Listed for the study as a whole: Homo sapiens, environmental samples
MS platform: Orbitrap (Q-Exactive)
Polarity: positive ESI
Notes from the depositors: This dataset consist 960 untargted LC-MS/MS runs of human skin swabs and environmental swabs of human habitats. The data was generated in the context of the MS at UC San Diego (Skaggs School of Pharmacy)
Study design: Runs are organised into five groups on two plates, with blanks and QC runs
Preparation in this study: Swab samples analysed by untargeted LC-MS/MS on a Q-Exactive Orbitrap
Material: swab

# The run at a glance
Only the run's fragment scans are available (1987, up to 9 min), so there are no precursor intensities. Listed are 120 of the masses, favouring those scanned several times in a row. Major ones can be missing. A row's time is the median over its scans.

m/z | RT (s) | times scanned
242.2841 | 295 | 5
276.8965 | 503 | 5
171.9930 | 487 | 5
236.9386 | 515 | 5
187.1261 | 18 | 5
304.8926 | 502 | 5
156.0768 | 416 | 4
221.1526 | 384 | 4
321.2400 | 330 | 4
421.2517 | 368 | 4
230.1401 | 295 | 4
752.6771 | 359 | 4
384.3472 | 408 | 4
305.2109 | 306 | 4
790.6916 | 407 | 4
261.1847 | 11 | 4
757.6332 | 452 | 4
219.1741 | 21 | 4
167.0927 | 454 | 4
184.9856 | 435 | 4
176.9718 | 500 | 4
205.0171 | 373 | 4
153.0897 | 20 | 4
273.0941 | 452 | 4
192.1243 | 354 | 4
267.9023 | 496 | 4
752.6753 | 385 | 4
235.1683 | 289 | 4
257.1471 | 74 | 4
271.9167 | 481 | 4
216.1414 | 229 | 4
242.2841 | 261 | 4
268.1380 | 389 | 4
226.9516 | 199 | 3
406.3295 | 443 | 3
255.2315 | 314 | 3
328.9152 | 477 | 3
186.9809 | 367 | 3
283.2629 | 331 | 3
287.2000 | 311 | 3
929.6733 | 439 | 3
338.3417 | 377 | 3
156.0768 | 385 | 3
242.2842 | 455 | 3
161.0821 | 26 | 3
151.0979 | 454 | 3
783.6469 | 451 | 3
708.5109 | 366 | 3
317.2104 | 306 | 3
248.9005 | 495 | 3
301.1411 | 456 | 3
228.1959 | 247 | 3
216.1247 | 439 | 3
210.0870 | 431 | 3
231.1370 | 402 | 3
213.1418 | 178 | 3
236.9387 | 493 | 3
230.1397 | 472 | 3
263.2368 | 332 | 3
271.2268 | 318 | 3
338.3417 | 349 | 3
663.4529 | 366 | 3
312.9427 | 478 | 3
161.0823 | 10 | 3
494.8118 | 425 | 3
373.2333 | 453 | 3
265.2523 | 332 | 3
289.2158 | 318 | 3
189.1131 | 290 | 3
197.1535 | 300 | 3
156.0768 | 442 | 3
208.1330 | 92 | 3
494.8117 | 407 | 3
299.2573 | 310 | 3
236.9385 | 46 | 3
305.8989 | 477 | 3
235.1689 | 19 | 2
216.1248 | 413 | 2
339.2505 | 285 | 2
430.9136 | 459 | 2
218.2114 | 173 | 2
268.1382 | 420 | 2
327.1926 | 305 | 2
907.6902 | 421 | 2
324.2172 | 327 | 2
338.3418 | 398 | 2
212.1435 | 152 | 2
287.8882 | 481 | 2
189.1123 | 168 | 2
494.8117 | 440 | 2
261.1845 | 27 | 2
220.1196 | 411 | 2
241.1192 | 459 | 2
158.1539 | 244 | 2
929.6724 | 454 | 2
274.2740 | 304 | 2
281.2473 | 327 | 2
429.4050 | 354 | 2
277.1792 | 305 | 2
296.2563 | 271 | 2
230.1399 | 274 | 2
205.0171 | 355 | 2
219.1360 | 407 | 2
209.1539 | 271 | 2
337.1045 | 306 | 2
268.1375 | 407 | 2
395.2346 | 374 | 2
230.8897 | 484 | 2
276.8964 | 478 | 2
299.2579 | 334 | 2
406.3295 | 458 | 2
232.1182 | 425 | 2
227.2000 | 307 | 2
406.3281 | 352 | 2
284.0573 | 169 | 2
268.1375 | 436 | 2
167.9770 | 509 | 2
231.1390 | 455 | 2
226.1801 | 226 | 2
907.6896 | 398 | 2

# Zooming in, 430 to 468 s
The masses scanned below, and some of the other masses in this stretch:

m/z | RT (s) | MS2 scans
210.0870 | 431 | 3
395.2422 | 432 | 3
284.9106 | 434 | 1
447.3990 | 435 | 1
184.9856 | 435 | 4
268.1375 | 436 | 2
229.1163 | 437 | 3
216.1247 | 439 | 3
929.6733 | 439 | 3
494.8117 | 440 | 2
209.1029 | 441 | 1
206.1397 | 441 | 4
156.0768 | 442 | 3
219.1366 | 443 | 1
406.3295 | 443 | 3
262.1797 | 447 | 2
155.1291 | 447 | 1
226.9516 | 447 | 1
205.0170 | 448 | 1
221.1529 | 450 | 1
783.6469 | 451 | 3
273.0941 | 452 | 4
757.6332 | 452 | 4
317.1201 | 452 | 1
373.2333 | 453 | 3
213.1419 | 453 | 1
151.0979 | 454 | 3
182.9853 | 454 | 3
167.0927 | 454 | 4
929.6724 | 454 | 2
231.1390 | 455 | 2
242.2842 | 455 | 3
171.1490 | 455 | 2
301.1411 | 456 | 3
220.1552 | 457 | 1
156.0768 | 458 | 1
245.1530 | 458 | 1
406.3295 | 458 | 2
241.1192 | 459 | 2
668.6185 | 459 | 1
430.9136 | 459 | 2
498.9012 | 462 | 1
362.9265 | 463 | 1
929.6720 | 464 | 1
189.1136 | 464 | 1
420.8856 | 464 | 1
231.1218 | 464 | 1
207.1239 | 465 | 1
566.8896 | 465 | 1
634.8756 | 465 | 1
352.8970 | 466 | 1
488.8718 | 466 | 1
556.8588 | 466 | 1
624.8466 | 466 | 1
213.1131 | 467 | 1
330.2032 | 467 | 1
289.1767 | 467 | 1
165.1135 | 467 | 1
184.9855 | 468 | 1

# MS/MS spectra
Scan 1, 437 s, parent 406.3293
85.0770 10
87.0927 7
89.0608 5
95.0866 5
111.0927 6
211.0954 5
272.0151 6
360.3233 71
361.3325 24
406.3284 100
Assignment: Ion C23H45NNaO3+, likely [M+Na]+ of C23H45NO3; structure open. A better scan would help confirm this.
Assigned peaks:
  406.3284 precursor
  360.3233 C22H43NNaO+ loss of CH2O2
  95.0866 C7H11+
Ranked candidates for C23H45NO3 [M+Na]+:
  Serinolamide A, CCCCCCCCCCCCCC=CCCC(=O)N(C)C(CO)COC, p=0.11
  11-(dodecanoylamino)undecanoic acid, CCCCCCCCCCCC(=O)NCCCCCCCCCCC(=O)O, p=0.03
  not listed, p=0.86

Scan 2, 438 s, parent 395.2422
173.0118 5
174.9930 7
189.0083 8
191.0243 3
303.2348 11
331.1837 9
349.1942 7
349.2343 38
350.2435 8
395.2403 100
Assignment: Best ion formula, uncertain: C20H36NaO6+. A better scan would help confirm this.

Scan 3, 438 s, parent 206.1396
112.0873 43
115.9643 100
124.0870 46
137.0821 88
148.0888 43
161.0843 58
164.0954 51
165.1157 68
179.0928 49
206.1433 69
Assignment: By mass alone: 124.0870 C6H10N3+, 112.0873 C5H10N3+. No formula scored well. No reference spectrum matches.

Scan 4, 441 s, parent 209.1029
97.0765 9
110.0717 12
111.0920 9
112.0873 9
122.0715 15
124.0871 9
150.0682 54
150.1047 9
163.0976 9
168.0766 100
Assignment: Best ion formula, uncertain: C9H13N4O2+. A better scan would help confirm this.
Assigned peaks:
  168.0766 C7H10N3O2+ loss of C2H3N
  163.0976 C8H11N4+ loss of CH2O2
  124.0871 C6H10N3+ loss of C3H3NO2
  122.0715 C6H8N3+ loss of C3H5NO2
  112.0873 C5H10N3+ loss of C4H3NO2
  111.0920 C6H11N2+ loss of C3H2N2O2
  110.0717 C5H8N3+ loss of C4H5NO2
  97.0765 C5H9N2+ loss of C4H4N2O2

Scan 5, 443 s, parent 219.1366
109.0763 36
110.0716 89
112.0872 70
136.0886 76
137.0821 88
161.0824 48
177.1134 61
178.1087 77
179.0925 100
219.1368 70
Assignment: Ion formula C10H15N6+; adduct and structure open.
Assigned peaks:
  219.1368 precursor
  178.1087 C8H12N5+ loss of C2H3N
  161.0824 C8H9N4+ loss of C2H6N2
  137.0821 C6H9N4+ loss of C4H6N2
  112.0872 C5H10N3+ loss of C5H5N3
  110.0716 C5H8N3+ loss of C5H7N3
  109.0763 C6H9N2+ loss of C4H6N4

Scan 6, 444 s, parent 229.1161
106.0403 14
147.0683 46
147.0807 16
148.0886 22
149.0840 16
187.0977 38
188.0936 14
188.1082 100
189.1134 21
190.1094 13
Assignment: By mass alone: 106.0403 C5H4N3+. No formula scored well. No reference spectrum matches.

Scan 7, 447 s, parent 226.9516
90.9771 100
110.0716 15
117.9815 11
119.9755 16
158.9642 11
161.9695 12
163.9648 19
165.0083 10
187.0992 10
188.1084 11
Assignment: Likely salt cluster ion. A better scan would help confirm this.

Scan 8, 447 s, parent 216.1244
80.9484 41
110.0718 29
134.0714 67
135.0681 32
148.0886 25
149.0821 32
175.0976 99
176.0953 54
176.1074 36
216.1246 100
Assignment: Ion formula C11H14N5+; adduct and structure open. A better scan would help confirm this.

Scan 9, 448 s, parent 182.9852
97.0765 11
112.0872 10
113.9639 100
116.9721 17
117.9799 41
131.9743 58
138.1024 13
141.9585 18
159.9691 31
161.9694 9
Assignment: Likely inorganic or metal-containing ion.

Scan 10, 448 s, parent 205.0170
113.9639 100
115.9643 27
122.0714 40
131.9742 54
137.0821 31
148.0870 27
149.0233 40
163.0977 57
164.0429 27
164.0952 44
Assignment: Likely iron adduct ion: FeC7H9N4+. A better scan would help confirm this.

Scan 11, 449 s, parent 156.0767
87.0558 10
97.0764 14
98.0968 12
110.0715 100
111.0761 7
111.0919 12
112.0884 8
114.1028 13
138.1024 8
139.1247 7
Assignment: Tentatively histidine, NC(Cc1c[nH]cn1)C(=O)O (C6H9N3O2, [M+H]+).
Assigned peaks:
  110.0715 C5H8N3+ loss of CH2O2
  97.0764 C5H9N2+ loss of CHNO2
  87.0558 C3H7N2O+ loss of C3H3NO
Ranked candidates for C6H9N3O2 [M+H]+:
  histidine, NC(Cc1c[nH]cn1)C(=O)O, p=0.54
  not listed, p=0.46

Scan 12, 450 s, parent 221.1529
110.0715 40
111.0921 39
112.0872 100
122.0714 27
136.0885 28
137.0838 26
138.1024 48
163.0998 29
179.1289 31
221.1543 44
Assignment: By mass alone: 122.0714 C6H8N3+, 112.0872 C5H10N3+, 110.0715 C5H8N3+. Often a marker: 110.0715 (histidine immonium); isomers are possible. No formula scored well. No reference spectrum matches.

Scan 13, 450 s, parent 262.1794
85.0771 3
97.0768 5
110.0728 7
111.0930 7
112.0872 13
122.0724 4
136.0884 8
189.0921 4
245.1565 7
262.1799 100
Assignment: Best ion formula, uncertain: C16H24NO2+.

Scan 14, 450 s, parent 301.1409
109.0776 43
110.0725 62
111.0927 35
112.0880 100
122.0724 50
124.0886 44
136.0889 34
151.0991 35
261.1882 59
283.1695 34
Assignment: By mass alone: 111.0927 C6H11N2+. No formula scored well. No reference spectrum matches.

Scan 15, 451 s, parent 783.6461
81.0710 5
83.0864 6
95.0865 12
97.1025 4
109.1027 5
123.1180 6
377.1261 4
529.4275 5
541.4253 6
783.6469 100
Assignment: Best ion formula, uncertain: C48H88NaO6+.
Assigned peaks:
  783.6469 precursor
  541.4253 C33H58NaO4+
  529.4275 C34H57O4+
  123.1180 C9H15+
  97.1025 C7H13+
  95.0865 C7H11+
  83.0864 C6H11+
  81.0710 C6H9+

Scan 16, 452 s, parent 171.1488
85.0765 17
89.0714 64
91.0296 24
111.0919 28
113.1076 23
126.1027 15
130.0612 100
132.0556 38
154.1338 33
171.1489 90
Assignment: Best ion formula, uncertain: C9H19N2O+. A better scan would help confirm this.

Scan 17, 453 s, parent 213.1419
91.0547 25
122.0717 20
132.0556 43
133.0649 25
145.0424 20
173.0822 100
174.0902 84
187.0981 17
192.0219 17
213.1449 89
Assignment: No formula scored well. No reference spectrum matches.

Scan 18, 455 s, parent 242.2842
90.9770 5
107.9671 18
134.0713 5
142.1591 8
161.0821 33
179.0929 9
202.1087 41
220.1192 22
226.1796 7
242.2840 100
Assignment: Best ion formula, uncertain: C16H36N+. Some main peaks are unassigned, so the spectrum may be mixed.

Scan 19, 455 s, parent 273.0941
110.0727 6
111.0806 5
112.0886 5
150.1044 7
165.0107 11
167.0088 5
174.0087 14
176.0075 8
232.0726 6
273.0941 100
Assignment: No formula scored well. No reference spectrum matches.

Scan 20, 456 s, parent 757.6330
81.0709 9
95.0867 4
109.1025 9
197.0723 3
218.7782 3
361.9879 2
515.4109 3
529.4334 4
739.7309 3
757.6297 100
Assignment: By mass alone: 81.0709 C6H9+. No formula scored well. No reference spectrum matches.

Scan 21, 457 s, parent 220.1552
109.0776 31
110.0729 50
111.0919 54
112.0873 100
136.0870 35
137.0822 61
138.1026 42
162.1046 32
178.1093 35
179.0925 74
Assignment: Ion formula C11H18N5+; adduct and structure open. Another ion of the same compound would help confirm this.

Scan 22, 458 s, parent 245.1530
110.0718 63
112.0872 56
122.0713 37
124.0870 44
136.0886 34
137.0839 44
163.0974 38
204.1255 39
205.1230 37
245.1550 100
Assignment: Best ion formula, uncertain: C16H21O2+. Another ion of the same compound would help confirm this.

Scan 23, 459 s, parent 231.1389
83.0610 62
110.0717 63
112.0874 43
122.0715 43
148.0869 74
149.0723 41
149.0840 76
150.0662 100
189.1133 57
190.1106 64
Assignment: By mass alone: 112.0874 C5H10N3+, 110.0717 C5H8N3+, 83.0610 C4H7N2+. Often a marker: 110.0717 (histidine immonium); isomers are possible. No formula scored well. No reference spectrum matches.

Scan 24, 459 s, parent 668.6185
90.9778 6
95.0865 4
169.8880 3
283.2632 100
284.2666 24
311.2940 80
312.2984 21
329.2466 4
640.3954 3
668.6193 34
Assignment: Best ion formula, uncertain: C41H82NO5+. This spectrum alone may not be enough to confirm it.

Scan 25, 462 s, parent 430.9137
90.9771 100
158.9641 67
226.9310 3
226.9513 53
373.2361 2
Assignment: Likely salt cluster ion.

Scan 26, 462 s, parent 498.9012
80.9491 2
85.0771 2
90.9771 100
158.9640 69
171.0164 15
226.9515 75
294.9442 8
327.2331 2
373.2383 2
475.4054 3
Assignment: Likely salt cluster ion.

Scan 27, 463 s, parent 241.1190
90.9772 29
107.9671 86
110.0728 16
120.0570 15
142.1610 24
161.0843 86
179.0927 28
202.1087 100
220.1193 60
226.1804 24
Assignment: No formula scored well. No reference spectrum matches.

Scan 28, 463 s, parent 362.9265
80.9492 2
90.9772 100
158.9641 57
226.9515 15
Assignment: Likely salt cluster ion.

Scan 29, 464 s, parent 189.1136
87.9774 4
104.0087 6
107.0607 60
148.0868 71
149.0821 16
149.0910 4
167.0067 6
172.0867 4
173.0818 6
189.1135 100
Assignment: Best ion formula, uncertain: C10H13N4+.
Assigned peaks:
  189.1135 precursor
  172.0867 C10H10N3+ loss of NH3
  149.0821 C7H9N4+ loss of C3H4
  148.0868 C8H10N3+ loss of C2H3N
  107.0607 C6H7N2+ loss of C4H6N2

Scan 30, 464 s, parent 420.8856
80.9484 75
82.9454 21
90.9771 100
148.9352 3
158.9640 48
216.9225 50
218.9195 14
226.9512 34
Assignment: Likely inorganic or metal-containing ion.

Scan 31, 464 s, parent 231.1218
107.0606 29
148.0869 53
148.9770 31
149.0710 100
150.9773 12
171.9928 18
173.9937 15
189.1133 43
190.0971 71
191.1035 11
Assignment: By mass alone: 148.0869 C8H10N3+, 107.0606 C6H7N2+. No formula scored well. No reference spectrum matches.

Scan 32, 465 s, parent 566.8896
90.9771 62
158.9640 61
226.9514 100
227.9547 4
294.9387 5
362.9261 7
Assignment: Likely salt cluster ion.

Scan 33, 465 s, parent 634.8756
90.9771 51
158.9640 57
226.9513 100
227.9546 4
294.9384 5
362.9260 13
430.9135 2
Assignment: Likely salt cluster ion.

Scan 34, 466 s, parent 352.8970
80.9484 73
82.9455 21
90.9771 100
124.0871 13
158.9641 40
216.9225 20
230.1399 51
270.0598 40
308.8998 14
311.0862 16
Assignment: Likely salt cluster ion: C4H4O8ClNa6+.

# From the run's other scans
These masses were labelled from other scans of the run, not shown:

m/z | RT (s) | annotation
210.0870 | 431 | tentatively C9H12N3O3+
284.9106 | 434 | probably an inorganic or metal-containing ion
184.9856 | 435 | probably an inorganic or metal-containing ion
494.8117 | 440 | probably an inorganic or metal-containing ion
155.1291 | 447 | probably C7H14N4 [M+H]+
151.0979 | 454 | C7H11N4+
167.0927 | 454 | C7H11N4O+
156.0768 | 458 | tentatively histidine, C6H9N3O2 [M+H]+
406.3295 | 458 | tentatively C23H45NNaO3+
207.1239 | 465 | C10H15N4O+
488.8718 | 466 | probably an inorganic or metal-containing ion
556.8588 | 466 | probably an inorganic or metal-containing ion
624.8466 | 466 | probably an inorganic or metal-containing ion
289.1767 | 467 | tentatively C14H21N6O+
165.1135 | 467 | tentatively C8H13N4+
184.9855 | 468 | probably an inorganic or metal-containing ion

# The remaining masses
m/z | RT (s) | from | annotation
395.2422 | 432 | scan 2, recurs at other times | tentatively C20H36NaO6+ (perhaps background, or a peak's tail)
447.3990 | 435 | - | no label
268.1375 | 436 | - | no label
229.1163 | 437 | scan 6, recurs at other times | no label (perhaps background, or a peak's tail)
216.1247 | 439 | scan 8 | probably C11H14N5+
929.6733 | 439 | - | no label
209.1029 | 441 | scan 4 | tentatively C9H13N4O2+
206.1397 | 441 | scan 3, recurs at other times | no label (perhaps background, or a peak's tail)
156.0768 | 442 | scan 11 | tentatively histidine, C6H9N3O2 [M+H]+
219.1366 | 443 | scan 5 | C10H15N6+
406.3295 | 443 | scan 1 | probably C23H45NO3 [M+Na]+
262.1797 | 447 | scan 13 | tentatively C16H24NO2+
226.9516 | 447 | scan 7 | probably a salt cluster ion
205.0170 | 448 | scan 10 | probably an iron adduct ion
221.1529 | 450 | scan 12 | no label
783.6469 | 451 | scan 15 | tentatively C48H88NaO6+
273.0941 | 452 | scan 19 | no label
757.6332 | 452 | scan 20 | no label
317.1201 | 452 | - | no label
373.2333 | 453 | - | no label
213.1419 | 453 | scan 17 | no label
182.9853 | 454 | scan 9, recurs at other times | probably an inorganic or metal-containing ion (perhaps background, or a peak's tail)
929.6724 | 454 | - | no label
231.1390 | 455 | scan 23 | no label
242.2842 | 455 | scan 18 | tentatively C16H36N+ (the spectrum may be mixed)
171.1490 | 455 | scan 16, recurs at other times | tentatively C9H19N2O+ (perhaps background, or a peak's tail)
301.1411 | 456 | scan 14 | no label
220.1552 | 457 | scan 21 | probably C11H18N5+
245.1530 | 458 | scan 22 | tentatively C16H21O2+
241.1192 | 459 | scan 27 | no label
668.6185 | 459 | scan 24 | tentatively C41H82NO5+
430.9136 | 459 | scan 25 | probably a salt cluster ion
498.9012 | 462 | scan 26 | probably a salt cluster ion
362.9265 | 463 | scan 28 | probably a salt cluster ion
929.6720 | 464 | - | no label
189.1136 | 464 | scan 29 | tentatively C10H13N4+
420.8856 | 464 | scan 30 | probably an inorganic or metal-containing ion
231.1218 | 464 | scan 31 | no label
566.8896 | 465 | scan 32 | probably a salt cluster ion
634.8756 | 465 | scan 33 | probably a salt cluster ion
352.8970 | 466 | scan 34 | probably a salt cluster ion
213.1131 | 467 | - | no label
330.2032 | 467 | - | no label